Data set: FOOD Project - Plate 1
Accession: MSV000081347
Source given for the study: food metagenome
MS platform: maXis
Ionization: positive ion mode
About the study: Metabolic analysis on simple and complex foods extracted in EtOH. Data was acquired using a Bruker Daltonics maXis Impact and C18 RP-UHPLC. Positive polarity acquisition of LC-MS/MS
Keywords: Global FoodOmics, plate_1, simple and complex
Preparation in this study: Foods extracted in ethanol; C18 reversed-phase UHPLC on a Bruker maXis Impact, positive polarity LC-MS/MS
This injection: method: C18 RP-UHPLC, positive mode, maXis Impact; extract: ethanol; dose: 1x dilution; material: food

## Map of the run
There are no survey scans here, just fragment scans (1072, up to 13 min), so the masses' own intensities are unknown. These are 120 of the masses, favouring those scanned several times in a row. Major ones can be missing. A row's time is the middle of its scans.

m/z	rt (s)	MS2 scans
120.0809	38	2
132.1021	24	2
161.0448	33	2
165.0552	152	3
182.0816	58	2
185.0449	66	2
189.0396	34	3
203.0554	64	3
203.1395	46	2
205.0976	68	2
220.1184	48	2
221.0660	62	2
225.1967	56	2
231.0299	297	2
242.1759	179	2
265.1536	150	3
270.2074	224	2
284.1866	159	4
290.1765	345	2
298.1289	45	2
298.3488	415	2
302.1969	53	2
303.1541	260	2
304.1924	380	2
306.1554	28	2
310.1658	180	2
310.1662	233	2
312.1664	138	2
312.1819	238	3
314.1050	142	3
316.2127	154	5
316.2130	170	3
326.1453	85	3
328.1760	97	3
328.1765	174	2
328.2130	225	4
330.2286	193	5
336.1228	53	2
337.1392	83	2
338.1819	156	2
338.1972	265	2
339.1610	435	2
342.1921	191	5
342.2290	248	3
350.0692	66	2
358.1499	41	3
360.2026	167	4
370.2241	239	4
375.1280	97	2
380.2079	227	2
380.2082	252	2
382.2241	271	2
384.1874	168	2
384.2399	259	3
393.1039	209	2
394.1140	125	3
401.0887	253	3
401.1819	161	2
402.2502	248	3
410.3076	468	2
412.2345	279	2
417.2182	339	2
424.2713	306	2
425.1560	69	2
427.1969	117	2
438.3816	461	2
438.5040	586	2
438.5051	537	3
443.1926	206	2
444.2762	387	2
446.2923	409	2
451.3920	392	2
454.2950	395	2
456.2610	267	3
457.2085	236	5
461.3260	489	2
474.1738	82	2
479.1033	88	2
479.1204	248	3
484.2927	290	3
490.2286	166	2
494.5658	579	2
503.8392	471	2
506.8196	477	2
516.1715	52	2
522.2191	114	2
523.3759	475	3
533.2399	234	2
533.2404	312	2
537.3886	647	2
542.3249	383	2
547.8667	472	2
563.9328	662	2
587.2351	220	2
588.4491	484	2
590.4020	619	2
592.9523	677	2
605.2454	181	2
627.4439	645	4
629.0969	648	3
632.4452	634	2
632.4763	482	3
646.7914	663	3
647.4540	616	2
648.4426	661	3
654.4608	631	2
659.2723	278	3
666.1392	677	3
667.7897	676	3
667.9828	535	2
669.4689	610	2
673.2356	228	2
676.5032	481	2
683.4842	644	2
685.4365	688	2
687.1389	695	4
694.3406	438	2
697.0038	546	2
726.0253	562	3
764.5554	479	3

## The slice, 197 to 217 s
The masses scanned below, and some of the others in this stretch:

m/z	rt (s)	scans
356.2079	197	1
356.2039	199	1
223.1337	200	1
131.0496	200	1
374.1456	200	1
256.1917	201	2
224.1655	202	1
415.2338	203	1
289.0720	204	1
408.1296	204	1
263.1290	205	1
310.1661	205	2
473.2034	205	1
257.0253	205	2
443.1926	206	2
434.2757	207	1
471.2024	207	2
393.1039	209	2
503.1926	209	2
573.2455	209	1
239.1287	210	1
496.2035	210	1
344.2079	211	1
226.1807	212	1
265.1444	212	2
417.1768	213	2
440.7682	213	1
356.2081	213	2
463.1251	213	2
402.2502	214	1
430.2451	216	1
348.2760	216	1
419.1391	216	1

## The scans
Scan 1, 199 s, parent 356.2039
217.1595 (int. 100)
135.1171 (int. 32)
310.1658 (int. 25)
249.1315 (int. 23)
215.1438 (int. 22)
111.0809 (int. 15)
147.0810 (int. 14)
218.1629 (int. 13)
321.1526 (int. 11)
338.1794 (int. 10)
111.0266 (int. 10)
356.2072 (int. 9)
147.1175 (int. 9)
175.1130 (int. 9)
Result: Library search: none. Formula: undetermined. Fragments with one fitting formula: 147.1175 C11H15+, 135.1171 C10H15+.

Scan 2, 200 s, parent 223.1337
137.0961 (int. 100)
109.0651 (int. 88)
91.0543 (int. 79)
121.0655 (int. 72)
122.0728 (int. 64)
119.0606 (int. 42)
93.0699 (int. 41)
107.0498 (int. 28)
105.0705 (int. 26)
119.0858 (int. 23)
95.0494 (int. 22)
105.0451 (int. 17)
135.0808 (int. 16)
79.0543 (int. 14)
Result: C13H19O3+; most likely C13H18O3 as [M+H]+. No structure assigned.
Assigned peaks:
  79.0543 C6H7+ loss of C7H12O3
  91.0543 C7H7+ loss of C6H12O3
  93.0699 C7H9+ loss of C6H10O3
  95.0494 C6H7O+ loss of C7H12O2
  105.0705 C8H9+ loss of C5H10O3
  107.0498 C7H7O+ loss of C6H12O2
  109.0651 C7H9O+ loss of C6H10O2
  119.0858 C9H11+ loss of C4H8O3
  121.0655 C8H9O+ loss of C5H10O2
  122.0728 C8H10O+•
  135.0808 C9H11O+ loss of C4H8O2
  137.0961 C9H13O+ loss of C4H6O2

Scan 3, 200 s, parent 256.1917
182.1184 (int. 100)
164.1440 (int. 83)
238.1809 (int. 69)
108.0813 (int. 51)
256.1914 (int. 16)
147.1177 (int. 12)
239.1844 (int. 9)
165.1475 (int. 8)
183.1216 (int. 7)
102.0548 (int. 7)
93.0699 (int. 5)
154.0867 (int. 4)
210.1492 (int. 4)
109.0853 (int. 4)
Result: C14H26NO3+; most likely C14H25NO3 as [M+H]+. No structure assigned.
Assigned peaks:
  93.0699 C7H9+ loss of C7H17NO3
  102.0548 C4H8NO2+ loss of C10H18O
  108.0813 C7H10N+ loss of C7H16O3
  147.1177 C11H15+
  164.1440 C11H18N+ loss of C3H8O3
  182.1184 C10H16NO2+ loss of C4H10O
  238.1809 C14H24NO2+ loss of H2O
  256.1914 C14H26NO3+ (precursor)

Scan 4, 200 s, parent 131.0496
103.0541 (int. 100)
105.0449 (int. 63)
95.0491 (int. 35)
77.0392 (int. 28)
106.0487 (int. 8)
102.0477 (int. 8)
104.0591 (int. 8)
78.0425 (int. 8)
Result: The ion is C9H7O+.
Assigned peaks:
  77.0392 C6H5+ loss of C3H2O
  103.0541 C8H7+ loss of CO

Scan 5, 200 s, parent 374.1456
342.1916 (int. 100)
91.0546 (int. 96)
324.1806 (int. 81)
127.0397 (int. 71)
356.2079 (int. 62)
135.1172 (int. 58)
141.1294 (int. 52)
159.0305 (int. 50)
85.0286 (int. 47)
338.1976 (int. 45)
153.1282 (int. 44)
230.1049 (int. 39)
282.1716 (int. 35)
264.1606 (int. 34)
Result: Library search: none. Formula: undetermined. Fragments with one fitting formula: 135.1172 C10H15+, 91.0546 C7H7+, 85.0286 C4H5O2+.

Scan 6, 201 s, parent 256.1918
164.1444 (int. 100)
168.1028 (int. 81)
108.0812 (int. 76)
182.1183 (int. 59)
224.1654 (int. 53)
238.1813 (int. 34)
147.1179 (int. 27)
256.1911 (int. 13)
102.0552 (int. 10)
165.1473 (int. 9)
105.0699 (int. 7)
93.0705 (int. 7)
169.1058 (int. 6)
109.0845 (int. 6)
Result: C14H26NO3+; most likely C14H25NO3 as [M+H]+. No structure assigned.
Assigned peaks:
  93.0705 C7H9+ loss of C7H17NO3
  102.0552 C4H8NO2+ loss of C10H18O
  105.0699 C8H9+
  108.0812 C7H10N+ loss of C7H16O3
  147.1179 C11H15+
  164.1444 C11H18N+ loss of C3H8O3
  168.1028 C9H14NO2+ loss of C5H12O
  182.1183 C10H16NO2+ loss of C4H10O
  224.1654 C13H22NO2+ loss of CH4O
  238.1813 C14H24NO2+ loss of H2O
  256.1911 C14H26NO3+ (precursor)

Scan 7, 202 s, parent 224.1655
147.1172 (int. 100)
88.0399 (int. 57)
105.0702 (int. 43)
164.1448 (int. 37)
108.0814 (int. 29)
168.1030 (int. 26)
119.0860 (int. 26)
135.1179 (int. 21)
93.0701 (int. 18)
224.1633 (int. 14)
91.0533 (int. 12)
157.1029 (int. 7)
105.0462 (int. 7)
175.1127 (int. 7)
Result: C13H22NO2+; most likely C13H21NO2 as [M+H]+. No structure assigned.
Assigned peaks:
  88.0399 C3H6NO2+ loss of C10H16
  93.0701 C7H9+ loss of C6H13NO2
  105.0702 C8H9+ loss of C5H13NO2
  108.0814 C7H10N+ loss of C6H12O2
  119.0860 C9H11+ loss of C4H11NO2
  135.1179 C10H15+ loss of C3H7NO2
  147.1172 C11H15+ loss of C2H7NO2
  157.1029 C12H13+
  164.1448 C11H18N+ loss of C2H4O2
  168.1030 C9H14NO2+ loss of C4H8
  175.1127 C12H15O+
  224.1633 C13H22NO2+ (precursor)

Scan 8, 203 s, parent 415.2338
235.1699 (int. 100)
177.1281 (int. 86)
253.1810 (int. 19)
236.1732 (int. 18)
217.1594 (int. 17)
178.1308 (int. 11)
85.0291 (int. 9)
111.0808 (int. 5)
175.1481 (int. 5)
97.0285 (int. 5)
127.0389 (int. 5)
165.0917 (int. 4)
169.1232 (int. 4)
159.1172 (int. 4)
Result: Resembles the [M+H]+ spectrum of a known compound (CC(=O)CCC1=C(C)C(OC2OC(CO)C(O)C(O)C2O)C(O)CC1(C)C, m/z 389.2170); the precursor differs by +C2H2. Formula C21H34O8, [M+H]+. The scaffold is a hypothesis.
Assigned peaks:
  85.0291 C4H5O2+
  97.0285 C5H5O2+
  111.0808 C7H11O+
  127.0389 C6H7O3+
  159.1172 C12H15+
  165.0917 C10H13O2+
  175.1481 C13H19+
  177.1281 C12H17O+
  217.1594 C15H21O+ loss of C6H14O7
  235.1699 C15H23O2+ loss of C6H12O6
  253.1810 C15H25O3+ loss of C6H10O5

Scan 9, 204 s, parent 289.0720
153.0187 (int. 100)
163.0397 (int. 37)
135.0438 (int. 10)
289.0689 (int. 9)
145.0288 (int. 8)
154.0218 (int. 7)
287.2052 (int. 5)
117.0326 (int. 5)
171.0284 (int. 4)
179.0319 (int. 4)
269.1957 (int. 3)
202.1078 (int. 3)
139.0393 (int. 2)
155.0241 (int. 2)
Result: Eriodictyol, C15H12O6, [M+H]+, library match (level 2). SMILES O=C1CC(c2ccc(O)c(O)c2)Oc2cc(O)cc(O)c21 Ambiguous: O=C1c2cc(O)cc(O)c2OCC1c1ccc(O)c(O)c1 fits too.
Assigned peaks:
  135.0438 C8H7O2+ loss of C7H6O4
  139.0393 C7H7O3+ loss of C8H6O3
  145.0288 C9H5O2+ loss of C6H8O4
  153.0187 C7H5O4+ loss of C8H8O2
  163.0397 C9H7O3+ loss of C6H6O3
  289.0689 C15H13O6+ (precursor)

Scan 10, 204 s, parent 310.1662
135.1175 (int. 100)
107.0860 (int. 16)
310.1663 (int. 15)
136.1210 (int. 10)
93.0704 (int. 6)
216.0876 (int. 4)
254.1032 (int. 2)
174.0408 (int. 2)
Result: Best ion formula, uncertain: C16H24NO5+.
Assigned peaks:
  93.0704 C7H9+
  107.0860 C8H11+
  135.1175 C10H15+ loss of C6H9NO5
  216.0876 C9H14NO5+ loss of C7H10
  310.1663 C16H24NO5+ (precursor)

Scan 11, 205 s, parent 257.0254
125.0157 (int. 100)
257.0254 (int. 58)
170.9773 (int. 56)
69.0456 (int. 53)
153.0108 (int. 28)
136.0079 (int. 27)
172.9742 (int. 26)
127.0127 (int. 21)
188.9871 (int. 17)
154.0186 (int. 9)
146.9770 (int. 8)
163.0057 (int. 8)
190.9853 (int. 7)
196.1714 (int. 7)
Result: [M+H]+ of C11H10Cl2N2O; best candidate, uncertain: 1-(2,4-dichlorophenyl)-2-imidazol-1-ylethanol, OC(Cn1ccnc1)c1ccc(Cl)cc1Cl. Likely class: Benzene and substituted derivatives.
Chance of each structure for C11H10Cl2N2O [M+H]+:
  1-(2,4-dichlorophenyl)-2-imidazol-1-ylethanol, OC(Cn1ccnc1)c1ccc(Cl)cc1Cl: 0.68
  not listed: 0.32
Assigned peaks:
  69.0456 C3H5N2+ loss of C8H6Cl2O
  125.0157 C7H6Cl+ loss of C4H5ClN2O
  136.0079 C8H5Cl+•
  146.9770 C6H5Cl2+ loss of C5H6N2O
  153.0108 C8H6ClO+ loss of C3H5ClN2
  163.0057 C8H4ClN2+ loss of C3H7ClO
  170.9773 C8H5Cl2+ loss of C3H6N2O
  188.9871 C8H7Cl2O+ loss of C3H4N2
  257.0254 C11H11Cl2N2O+ (precursor)

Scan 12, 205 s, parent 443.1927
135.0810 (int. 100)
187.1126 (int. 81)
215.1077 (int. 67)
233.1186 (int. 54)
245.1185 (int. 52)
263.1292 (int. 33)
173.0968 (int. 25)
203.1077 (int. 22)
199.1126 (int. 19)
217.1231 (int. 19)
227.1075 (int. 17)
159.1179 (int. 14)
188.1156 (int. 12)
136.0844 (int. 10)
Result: C21H31O10+; most likely C21H30O10 as [M+H]+. No structure assigned.
Chance of each structure for C21H30O10 [M+H]+:
  CC(C=CC1(O)C(C)=CC(=O)CC1(C)COC1OC(CO)C(O)C(O)C1O)=CC(=O)O: 0.08
  CC(C=CC1(O)C(COC2OC(CO)C(O)C(O)C2O)=CC(=O)CC1(C)C)=CC(=O)O: 0.05
  not listed: 0.87
Assigned peaks:
  135.0810 C9H11O+
  159.1179 C12H15+
  173.0968 C12H13O+
  187.1126 C13H15O+
  199.1126 C14H15O+
  203.1077 C13H15O2+
  215.1077 C14H15O2+
  217.1231 C14H17O2+
  227.1075 C15H15O2+
  233.1186 C14H17O3+
  245.1185 C15H17O3+ loss of C6H14O7
  263.1292 C15H19O4+ loss of C6H12O6

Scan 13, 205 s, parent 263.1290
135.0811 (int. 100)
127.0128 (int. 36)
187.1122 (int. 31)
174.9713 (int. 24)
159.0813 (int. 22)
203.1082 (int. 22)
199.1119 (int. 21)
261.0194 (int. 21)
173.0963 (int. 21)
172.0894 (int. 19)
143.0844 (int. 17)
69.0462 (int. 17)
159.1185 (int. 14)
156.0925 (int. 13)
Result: The ion is C15H19O4+.
Assigned peaks:
  135.0811 C9H11O+ loss of C6H8O3
  159.0813 C11H11O+ loss of C4H8O3
  159.1185 C12H15+ loss of C3H4O4
  172.0894 C12H12O+•
  173.0963 C12H13O+ loss of C3H6O3
  187.1122 C13H15O+ loss of C2H4O3
  199.1119 C14H15O+ loss of CH2O2 + H2O
  203.1082 C13H15O2+ loss of C2H4O2

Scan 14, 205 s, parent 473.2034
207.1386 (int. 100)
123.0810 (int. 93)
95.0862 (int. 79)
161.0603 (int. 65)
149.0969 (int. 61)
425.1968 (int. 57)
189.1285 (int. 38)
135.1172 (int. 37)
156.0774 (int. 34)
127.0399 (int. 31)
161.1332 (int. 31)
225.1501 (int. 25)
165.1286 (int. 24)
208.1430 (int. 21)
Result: C22H33O11+; most likely C22H32O11 as [M+H]+. No structure assigned. A better scan would help confirm this.
Assigned peaks:
  95.0862 C7H11+
  123.0810 C8H11O+
  127.0399 C6H7O3+
  135.1172 C10H15+
  149.0969 C10H13O+
  161.0603 C10H9O2+
  161.1332 C12H17+
  165.1286 C11H17O+
  189.1285 C13H17O+
  207.1386 C13H19O2+
  225.1501 C13H21O3+

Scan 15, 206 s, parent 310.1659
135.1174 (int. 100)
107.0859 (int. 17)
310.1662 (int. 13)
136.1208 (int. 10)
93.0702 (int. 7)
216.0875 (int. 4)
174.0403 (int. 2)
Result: Best ion formula, uncertain: C16H24NO5+.
Assigned peaks:
  93.0702 C7H9+
  107.0859 C8H11+
  135.1174 C10H15+ loss of C6H9NO5
  216.0875 C9H14NO5+ loss of C7H10
  310.1662 C16H24NO5+ (precursor)

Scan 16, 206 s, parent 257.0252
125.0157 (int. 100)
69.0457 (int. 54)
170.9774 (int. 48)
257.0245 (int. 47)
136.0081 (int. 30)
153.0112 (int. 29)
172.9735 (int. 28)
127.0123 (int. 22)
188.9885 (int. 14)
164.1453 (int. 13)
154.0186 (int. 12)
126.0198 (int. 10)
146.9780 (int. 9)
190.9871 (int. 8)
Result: [M+H]+ of C11H10Cl2N2O; best candidate, uncertain: 1-(2,4-dichlorophenyl)-2-imidazol-1-ylethanol, OC(Cn1ccnc1)c1ccc(Cl)cc1Cl. Likely class: Benzene and substituted derivatives.
Chance of each structure for C11H10Cl2N2O [M+H]+:
  1-(2,4-dichlorophenyl)-2-imidazol-1-ylethanol, OC(Cn1ccnc1)c1ccc(Cl)cc1Cl: 0.67
  not listed: 0.33
Assigned peaks:
  69.0457 C3H5N2+ loss of C8H6Cl2O
  125.0157 C7H6Cl+ loss of C4H5ClN2O
  136.0081 C8H5Cl+•
  146.9780 C6H5Cl2+ loss of C5H6N2O
  153.0112 C8H6ClO+ loss of C3H5ClN2
  170.9774 C8H5Cl2+ loss of C3H6N2O
  188.9885 C8H7Cl2O+ loss of C3H4N2
  257.0245 C11H11Cl2N2O+ (precursor)

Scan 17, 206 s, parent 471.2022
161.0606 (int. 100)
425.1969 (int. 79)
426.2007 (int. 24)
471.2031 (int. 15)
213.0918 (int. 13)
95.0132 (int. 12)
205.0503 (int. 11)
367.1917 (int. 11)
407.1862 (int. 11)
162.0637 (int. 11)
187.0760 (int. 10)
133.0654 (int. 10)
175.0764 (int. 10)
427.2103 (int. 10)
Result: [M+H]+ of C26H30O8. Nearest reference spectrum Limonin, CC1(C)OC2CC(=O)OCC23C1CC(=O)C1(C)C3CCC2(C)C(c3ccoc3)OC(=O)C3OC321; the fit is partial, so an isomer is as likely.
Assigned peaks:
  95.0132 C5H3O2+
  133.0654 C9H9O+
  161.0606 C10H9O2+
  175.0764 C11H11O2+
  187.0760 C12H11O2+
  205.0503 C11H9O4+
  213.0918 C14H13O2+
  367.1917 C23H27O4+ loss of C3H4O4
  407.1862 C25H27O5+ loss of CH2O2 + H2O
  425.1969 C25H29O6+ loss of CH2O2
  427.2103 C25H31O6+ loss of CO2
  471.2031 C26H31O8+ (precursor)

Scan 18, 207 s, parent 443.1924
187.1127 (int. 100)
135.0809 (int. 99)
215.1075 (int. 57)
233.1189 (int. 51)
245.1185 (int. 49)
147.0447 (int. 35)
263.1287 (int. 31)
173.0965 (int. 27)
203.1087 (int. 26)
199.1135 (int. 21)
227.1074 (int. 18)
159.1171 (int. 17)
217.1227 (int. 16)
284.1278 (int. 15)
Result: C21H31O10+; most likely C21H30O10 as [M+H]+. No structure assigned. Likely class: Prenol lipids.
Chance of each structure for C21H30O10 [M+H]+:
  CC(C=CC1(O)C(C)=CC(=O)CC1(C)COC1OC(CO)C(O)C(O)C1O)=CC(=O)O: 0.08
  CC(C=CC1(O)C(COC2OC(CO)C(O)C(O)C2O)=CC(=O)CC1(C)C)=CC(=O)O: 0.05
  not listed: 0.87
Assigned peaks:
  135.0809 C9H11O+
  147.0447 C9H7O2+
  159.1171 C12H15+
  173.0965 C12H13O+
  187.1127 C13H15O+
  199.1135 C14H15O+
  203.1087 C13H15O2+
  215.1075 C14H15O2+
  217.1227 C14H17O2+
  227.1074 C15H15O2+
  233.1189 C14H17O3+
  245.1185 C15H17O3+ loss of C6H14O7
  263.1287 C15H19O4+ loss of C6H12O6
  284.1278 C14H20O6+•

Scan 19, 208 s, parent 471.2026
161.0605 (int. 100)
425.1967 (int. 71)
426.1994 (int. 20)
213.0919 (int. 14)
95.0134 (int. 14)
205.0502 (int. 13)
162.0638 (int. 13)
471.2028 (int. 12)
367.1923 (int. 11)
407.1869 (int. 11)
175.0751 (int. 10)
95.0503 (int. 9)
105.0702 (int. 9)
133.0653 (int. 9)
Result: Formula C26H30O8, ion [M+H]+. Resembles Limonin (CC1(C)OC2CC(=O)OCC23C1CC(=O)C1(C)C3CCC2(C)C(c3ccoc3)OC(=O)C3OC321) but not peak for peak; possibly an isomer. Class: Lipids and lipid-like molecules > Prenol lipids.
Assigned peaks:
  95.0134 C5H3O2+
  95.0503 C6H7O+
  105.0702 C8H9+
  133.0653 C9H9O+
  161.0605 C10H9O2+
  175.0751 C11H11O2+
  205.0502 C11H9O4+
  213.0919 C14H13O2+
  367.1923 C23H27O4+ loss of C3H4O4
  407.1869 C25H27O5+ loss of CH2O2 + H2O
  425.1967 C25H29O6+ loss of CH2O2
  471.2028 C26H31O8+ (precursor)

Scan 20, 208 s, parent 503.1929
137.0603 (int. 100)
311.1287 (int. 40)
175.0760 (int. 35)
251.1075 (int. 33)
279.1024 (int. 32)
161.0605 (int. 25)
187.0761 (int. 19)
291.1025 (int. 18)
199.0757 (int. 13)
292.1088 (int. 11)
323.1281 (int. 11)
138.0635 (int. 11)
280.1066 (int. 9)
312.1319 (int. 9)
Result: C26H32O11, seen as [M+H-H2O]+. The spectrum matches Dehydrodiconiferyl alcohol 4-O-beta-D-glucopyranoside, COc1cc(C2Oc3c(OC)cc(C=CCO)cc3C2CO)ccc1OC1OC(CO)C(O)C(O)C1O (MSI level 2). A positional isomer or stereoisomer could give the same spectrum. Compound class: Phenylpropanoids and polyketides > 2-arylbenzofuran flavonoids.
Assigned peaks:
  137.0603 C8H9O2+
  161.0605 C10H9O2+
  175.0760 C11H11O2+
  187.0761 C12H11O2+
  199.0757 C13H11O2+
  251.1075 C17H15O2+
  279.1024 C18H15O3+
  291.1025 C19H15O3+
  292.1088 C19H16O3+•
  311.1287 C19H19O4+ loss of C7H12O6
  323.1281 C20H19O4+ loss of C6H12O6

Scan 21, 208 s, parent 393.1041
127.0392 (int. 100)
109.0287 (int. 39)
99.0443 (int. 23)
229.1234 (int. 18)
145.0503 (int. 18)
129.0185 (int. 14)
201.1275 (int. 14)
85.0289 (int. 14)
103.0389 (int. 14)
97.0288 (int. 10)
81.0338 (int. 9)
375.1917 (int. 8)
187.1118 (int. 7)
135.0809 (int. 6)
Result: Best ion formula, uncertain: C15H21O12+.
Assigned peaks:
  81.0338 C5H5O+
  85.0289 C4H5O2+
  97.0288 C5H5O2+
  99.0443 C5H7O2+
  103.0389 C4H7O3+
  109.0287 C6H5O2+
  127.0392 C6H7O3+
  129.0185 C5H5O4+
  135.0809 C9H11O+
  145.0503 C6H9O4+

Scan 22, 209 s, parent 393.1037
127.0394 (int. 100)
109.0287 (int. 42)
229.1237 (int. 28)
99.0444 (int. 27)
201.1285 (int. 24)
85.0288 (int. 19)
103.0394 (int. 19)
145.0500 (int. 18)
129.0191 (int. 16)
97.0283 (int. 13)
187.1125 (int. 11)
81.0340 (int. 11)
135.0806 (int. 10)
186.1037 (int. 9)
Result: Best ion formula, uncertain: C15H21O12+.
Assigned peaks:
  81.0340 C5H5O+
  85.0288 C4H5O2+
  97.0283 C5H5O2+
  99.0444 C5H7O2+
  103.0394 C4H7O3+
  109.0287 C6H5O2+
  127.0394 C6H7O3+
  129.0191 C5H5O4+
  135.0806 C9H11O+
  145.0500 C6H9O4+

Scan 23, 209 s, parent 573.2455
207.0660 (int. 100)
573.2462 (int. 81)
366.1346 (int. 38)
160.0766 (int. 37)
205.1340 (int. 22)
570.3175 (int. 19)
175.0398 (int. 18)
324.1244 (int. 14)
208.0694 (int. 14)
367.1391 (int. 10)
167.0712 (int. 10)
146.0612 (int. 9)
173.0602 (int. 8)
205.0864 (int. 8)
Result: C29H37N2O10+; most likely C29H36N2O10 as [M+H]+. No structure assigned.
Assigned peaks:
  146.0612 C9H8NO+
  160.0766 C10H10NO+
  167.0712 C9H11O3+
  173.0602 C11H9O2+
  175.0398 C10H7O3+
  205.0864 C12H13O3+
  205.1340 C12H17N2O+
  207.0660 C11H11O4+
  324.1244 C19H18NO4+
  366.1346 C21H20NO5+
  573.2462 C29H37N2O10+ (precursor)

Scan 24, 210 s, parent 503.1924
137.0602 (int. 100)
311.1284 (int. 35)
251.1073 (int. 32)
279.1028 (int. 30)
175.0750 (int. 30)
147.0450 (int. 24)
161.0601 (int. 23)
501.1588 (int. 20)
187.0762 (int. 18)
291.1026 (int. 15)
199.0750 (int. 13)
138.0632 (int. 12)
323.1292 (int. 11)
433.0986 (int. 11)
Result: The ion is C26H31O10+. Likely class: 2-arylbenzofuran flavonoids.
Assigned peaks:
  137.0602 C8H9O2+
  147.0450 C9H7O2+
  161.0601 C10H9O2+
  175.0750 C11H11O2+
  187.0762 C12H11O2+
  199.0750 C13H11O2+
  251.1073 C17H15O2+
  279.1028 C18H15O3+
  291.1026 C19H15O3+
  311.1284 C19H19O4+ loss of C7H12O6
  323.1292 C20H19O4+ loss of C6H12O6

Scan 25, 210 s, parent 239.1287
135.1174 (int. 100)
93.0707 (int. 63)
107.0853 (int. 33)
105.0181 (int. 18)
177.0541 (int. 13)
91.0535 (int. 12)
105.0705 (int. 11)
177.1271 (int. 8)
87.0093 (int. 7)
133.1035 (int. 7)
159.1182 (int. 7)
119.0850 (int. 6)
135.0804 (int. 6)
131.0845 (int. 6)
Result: C13H19O4+; most likely C13H18O4 as [M+H]+. No structure assigned.
Assigned peaks:
  91.0535 C7H7+ loss of C6H12O4
  93.0707 C7H9+ loss of C6H10O4
  105.0181 C3H5O4+ loss of C10H14
  105.0705 C8H9+ loss of C5H10O4
  107.0853 C8H11+ loss of C5H8O4
  119.0850 C9H11+ loss of C4H8O4
  135.0804 C9H11O+ loss of C4H8O3
  135.1174 C10H15+ loss of C3H4O4
  159.1182 C12H15+ loss of CH4O4
  177.0541 C10H9O3+
  177.1271 C12H17O+ loss of CH2O3

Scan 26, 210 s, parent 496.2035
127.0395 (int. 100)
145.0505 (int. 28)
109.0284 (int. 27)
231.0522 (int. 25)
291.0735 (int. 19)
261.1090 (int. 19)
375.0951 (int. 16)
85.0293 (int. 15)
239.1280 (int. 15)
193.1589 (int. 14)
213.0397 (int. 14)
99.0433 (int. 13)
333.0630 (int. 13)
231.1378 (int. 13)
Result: Best ion formula, uncertain: C20H34NO13+.
Assigned peaks:
  85.0293 C4H5O2+
  109.0284 C6H5O2+
  127.0395 C6H7O3+
  145.0505 C6H9O4+
  193.1589 C13H21O+
  213.0397 C9H9O6+
  231.0522 C9H11O7+
  231.1378 C15H19O2+
  239.1280 C13H19O4+
  291.0735 C11H15O9+

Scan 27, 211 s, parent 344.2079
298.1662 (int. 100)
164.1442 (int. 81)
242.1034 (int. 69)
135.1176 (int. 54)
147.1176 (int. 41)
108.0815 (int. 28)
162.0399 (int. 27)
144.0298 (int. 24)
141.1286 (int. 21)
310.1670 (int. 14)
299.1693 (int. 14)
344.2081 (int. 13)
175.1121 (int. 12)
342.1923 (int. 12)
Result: C17H30NO6+ fits the precursor's mass; [M+H]+ of C17H29NO6. Structure not assigned.
Assigned peaks:
  108.0815 C7H10N+
  135.1176 C10H15+
  141.1286 C9H17O+
  144.0298 C5H6NO4+
  147.1176 C11H15+ loss of C6H15NO6
  162.0399 C5H8NO5+ loss of C12H22O
  164.1442 C11H18N+ loss of C6H12O6
  175.1121 C12H15O+
  242.1034 C11H16NO5+ loss of C6H14O
  298.1662 C15H24NO5+ loss of C2H6O
  310.1670 C16H24NO5+
  344.2081 C17H30NO6+ (precursor)

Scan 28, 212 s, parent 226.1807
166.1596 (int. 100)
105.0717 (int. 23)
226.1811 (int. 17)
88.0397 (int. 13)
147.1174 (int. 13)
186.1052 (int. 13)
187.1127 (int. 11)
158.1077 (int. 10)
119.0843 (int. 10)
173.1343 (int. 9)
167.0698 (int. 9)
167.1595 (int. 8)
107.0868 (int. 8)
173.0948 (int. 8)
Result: C13H24NO2+; most likely C13H23NO2 as [M+H]+. No structure assigned.
Assigned peaks:
  88.0397 C3H6NO2+ loss of C10H18
  107.0868 C8H11+ loss of C5H13NO2
  147.1174 C11H15+
  166.1596 C11H20N+ loss of C2H4O2
  173.1343 C13H17+ loss of 2 H2O + NH3
  226.1811 C13H24NO2+ (precursor)

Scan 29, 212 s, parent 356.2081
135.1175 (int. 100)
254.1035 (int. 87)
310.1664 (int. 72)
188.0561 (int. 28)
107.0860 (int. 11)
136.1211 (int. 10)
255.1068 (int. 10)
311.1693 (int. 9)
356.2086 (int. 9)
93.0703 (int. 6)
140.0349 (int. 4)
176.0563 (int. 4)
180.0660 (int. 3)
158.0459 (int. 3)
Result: C18H30NO6+; most likely C18H29NO6 as [M+H]+. No structure assigned.
Assigned peaks:
  93.0703 C7H9+
  107.0860 C8H11+
  135.1175 C10H15+
  140.0349 C6H6NO3+
  188.0561 C7H10NO5+ loss of C11H20O
  254.1035 C12H16NO5+ loss of C6H14O
  310.1664 C16H24NO5+ loss of C2H6O
  356.2086 C18H30NO6+ (precursor)

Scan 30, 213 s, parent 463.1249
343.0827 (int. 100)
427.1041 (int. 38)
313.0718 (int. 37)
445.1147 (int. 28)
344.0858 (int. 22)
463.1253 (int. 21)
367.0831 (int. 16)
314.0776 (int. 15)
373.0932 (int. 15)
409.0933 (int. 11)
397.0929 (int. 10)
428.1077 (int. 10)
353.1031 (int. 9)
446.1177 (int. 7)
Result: C22H22O11, [M+H]+: Scoparin or an isomer (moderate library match). c1(OC)cc(-c2cc(=O)c3c(O)cc(O)c(C4OC(CO)C(O)C(O)C4O)c3o2)ccc1O Could also be Isoscoparin (COc1cc(-c2cc(=O)c3c(O)c(C4OC(CO)C(O)C(O)C4O)c(O)cc3o2)ccc1O). Belongs to Phenylpropanoids and polyketides > Flavonoids.
Assigned peaks:
  313.0718 C17H13O6+ loss of C5H10O5
  343.0827 C18H15O7+ loss of C4H8O4
  353.1031 C20H17O6+ loss of C2H6O5
  367.0831 C20H15O7+
  373.0932 C19H17O8+ loss of C3H6O3
  397.0929 C21H17O8+
  409.0933 C22H17O8+ loss of 3 H2O
  427.1041 C22H19O9+ loss of 2 H2O
  445.1147 C22H21O10+ loss of H2O
  463.1253 C22H23O11+ (precursor)

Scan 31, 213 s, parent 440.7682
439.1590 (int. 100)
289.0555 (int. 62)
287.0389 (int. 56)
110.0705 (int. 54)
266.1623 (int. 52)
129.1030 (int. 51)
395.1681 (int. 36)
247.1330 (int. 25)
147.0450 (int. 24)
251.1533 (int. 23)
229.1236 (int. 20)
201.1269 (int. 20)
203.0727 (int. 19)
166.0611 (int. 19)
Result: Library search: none. Formula: undetermined.

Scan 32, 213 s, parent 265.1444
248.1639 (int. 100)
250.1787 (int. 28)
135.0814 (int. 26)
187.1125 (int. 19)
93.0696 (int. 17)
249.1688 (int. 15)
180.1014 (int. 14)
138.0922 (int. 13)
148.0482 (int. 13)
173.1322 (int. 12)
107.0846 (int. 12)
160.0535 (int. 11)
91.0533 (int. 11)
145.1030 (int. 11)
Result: C15H21O4+; most likely C15H20O4 as [M+H]+. No structure assigned. Much of the strong signal is not assigned to this ion.

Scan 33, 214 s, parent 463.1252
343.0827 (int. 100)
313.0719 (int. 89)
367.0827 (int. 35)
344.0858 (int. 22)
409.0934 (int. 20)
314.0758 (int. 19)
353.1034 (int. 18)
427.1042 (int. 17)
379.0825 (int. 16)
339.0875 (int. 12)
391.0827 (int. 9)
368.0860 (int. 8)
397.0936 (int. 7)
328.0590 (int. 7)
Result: The ion is C22H23O11+.
Assigned peaks:
  313.0719 C17H13O6+ loss of C5H10O5
  339.0875 C19H15O6+ loss of C3H8O5
  343.0827 C18H15O7+ loss of C4H8O4
  353.1034 C20H17O6+ loss of C2H6O5
  367.0827 C20H15O7+
  379.0825 C21H15O7+
  391.0827 C22H15O7+
  397.0936 C21H17O8+
  409.0934 C22H17O8+ loss of 3 H2O
  427.1042 C22H19O9+ loss of 2 H2O

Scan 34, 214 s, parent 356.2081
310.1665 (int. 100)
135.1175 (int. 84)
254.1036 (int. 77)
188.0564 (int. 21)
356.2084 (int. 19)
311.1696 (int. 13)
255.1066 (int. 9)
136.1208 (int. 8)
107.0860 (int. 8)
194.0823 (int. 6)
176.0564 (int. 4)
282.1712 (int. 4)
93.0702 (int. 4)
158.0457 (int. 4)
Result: C18H30NO6+; most likely C18H29NO6 as [M+H]+. No structure assigned.
Assigned peaks:
  107.0860 C8H11+
  135.1175 C10H15+
  176.0564 C6H10NO5+ loss of C12H20O
  188.0564 C7H10NO5+ loss of C11H20O
  194.0823 C10H12NO3+ loss of C8H18O3
  254.1036 C12H16NO5+ loss of C6H14O
  282.1712 C15H24NO4+ loss of C3H6O2
  310.1665 C16H24NO5+ loss of C2H6O
  356.2084 C18H30NO6+ (precursor)

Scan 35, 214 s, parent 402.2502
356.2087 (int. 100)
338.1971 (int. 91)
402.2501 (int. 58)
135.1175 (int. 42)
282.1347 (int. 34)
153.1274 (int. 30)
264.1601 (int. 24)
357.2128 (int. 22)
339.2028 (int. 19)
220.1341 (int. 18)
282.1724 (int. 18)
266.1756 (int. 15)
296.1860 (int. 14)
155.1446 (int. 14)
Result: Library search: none. Formula: undetermined. Precursor loses C2H6O to 356.2087. Fragments with one fitting formula: 155.1446 C10H19O+, 135.1175 C10H15+.

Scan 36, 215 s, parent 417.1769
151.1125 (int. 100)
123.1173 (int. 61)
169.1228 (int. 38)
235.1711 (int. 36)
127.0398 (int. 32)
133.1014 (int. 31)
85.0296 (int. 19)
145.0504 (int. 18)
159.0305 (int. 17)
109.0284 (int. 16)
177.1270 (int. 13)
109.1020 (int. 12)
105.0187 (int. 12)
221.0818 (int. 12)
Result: C19H29O10+; most likely C19H28O10 as [M+H]+. No structure assigned.
Assigned peaks:
  85.0296 C4H5O2+
  105.0187 C3H5O4+
  109.0284 C6H5O2+
  109.1020 C8H13+
  123.1173 C9H15+
  127.0398 C6H7O3+
  133.1014 C10H13+
  145.0504 C6H9O4+
  151.1125 C10H15O+
  159.0305 C6H7O5+
  169.1228 C10H17O2+
  177.1270 C12H17O+
  221.0818 C12H13O4+ loss of C7H16O6
  235.1711 C15H23O2+ loss of C4H6O8

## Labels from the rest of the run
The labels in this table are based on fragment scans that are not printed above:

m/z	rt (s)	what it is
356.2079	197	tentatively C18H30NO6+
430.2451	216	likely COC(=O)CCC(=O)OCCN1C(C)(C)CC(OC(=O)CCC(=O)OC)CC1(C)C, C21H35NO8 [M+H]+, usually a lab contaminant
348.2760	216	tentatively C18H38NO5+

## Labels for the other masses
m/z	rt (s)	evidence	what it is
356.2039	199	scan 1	unlabelled
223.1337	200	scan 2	probably C13H18O3 [M+H]+
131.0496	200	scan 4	C9H7O+
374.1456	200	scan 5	unlabelled
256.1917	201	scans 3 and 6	probably C14H25NO3 [M+H]+
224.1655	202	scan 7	probably C13H21NO2 [M+H]+
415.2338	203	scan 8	probably C21H34O8 [M+H]+
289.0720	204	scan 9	putatively Eriodictyol or an isomer, C15H12O6 [M+H]+
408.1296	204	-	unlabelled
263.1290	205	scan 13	C15H19O4+
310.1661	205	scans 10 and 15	tentatively C16H24NO5+
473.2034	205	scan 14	probably C22H32O11 [M+H]+
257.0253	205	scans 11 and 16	tentatively 1-(2,4-dichlorophenyl)-2-imidazol-1-ylethanol, C11H10Cl2N2O [M+H]+
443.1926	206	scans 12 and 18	probably C21H30O10 [M+H]+
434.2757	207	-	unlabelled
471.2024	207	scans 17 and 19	tentatively Limonin or an isomer, C26H30O8 [M+H]+
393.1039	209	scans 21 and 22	tentatively C15H21O12+
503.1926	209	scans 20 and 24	putatively Dehydrodiconiferyl alcohol 4-O-beta-D-glucopyranoside or an isomer, C26H32O11 [M+H-H2O]+
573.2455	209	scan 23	probably C29H36N2O10 [M+H]+
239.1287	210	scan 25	probably C13H18O4 [M+H]+
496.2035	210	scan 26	tentatively C20H34NO13+
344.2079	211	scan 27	probably C17H29NO6 [M+H]+
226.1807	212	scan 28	probably C13H23NO2 [M+H]+
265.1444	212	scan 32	probably C15H20O4 [M+H]+ (the spectrum may be mixed)
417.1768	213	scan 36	probably C19H28O10 [M+H]+
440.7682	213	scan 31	unlabelled
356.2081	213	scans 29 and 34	probably C18H29NO6 [M+H]+
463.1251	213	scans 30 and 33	tentatively Scoparin or an isomer, C22H22O11 [M+H]+
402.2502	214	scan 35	unlabelled
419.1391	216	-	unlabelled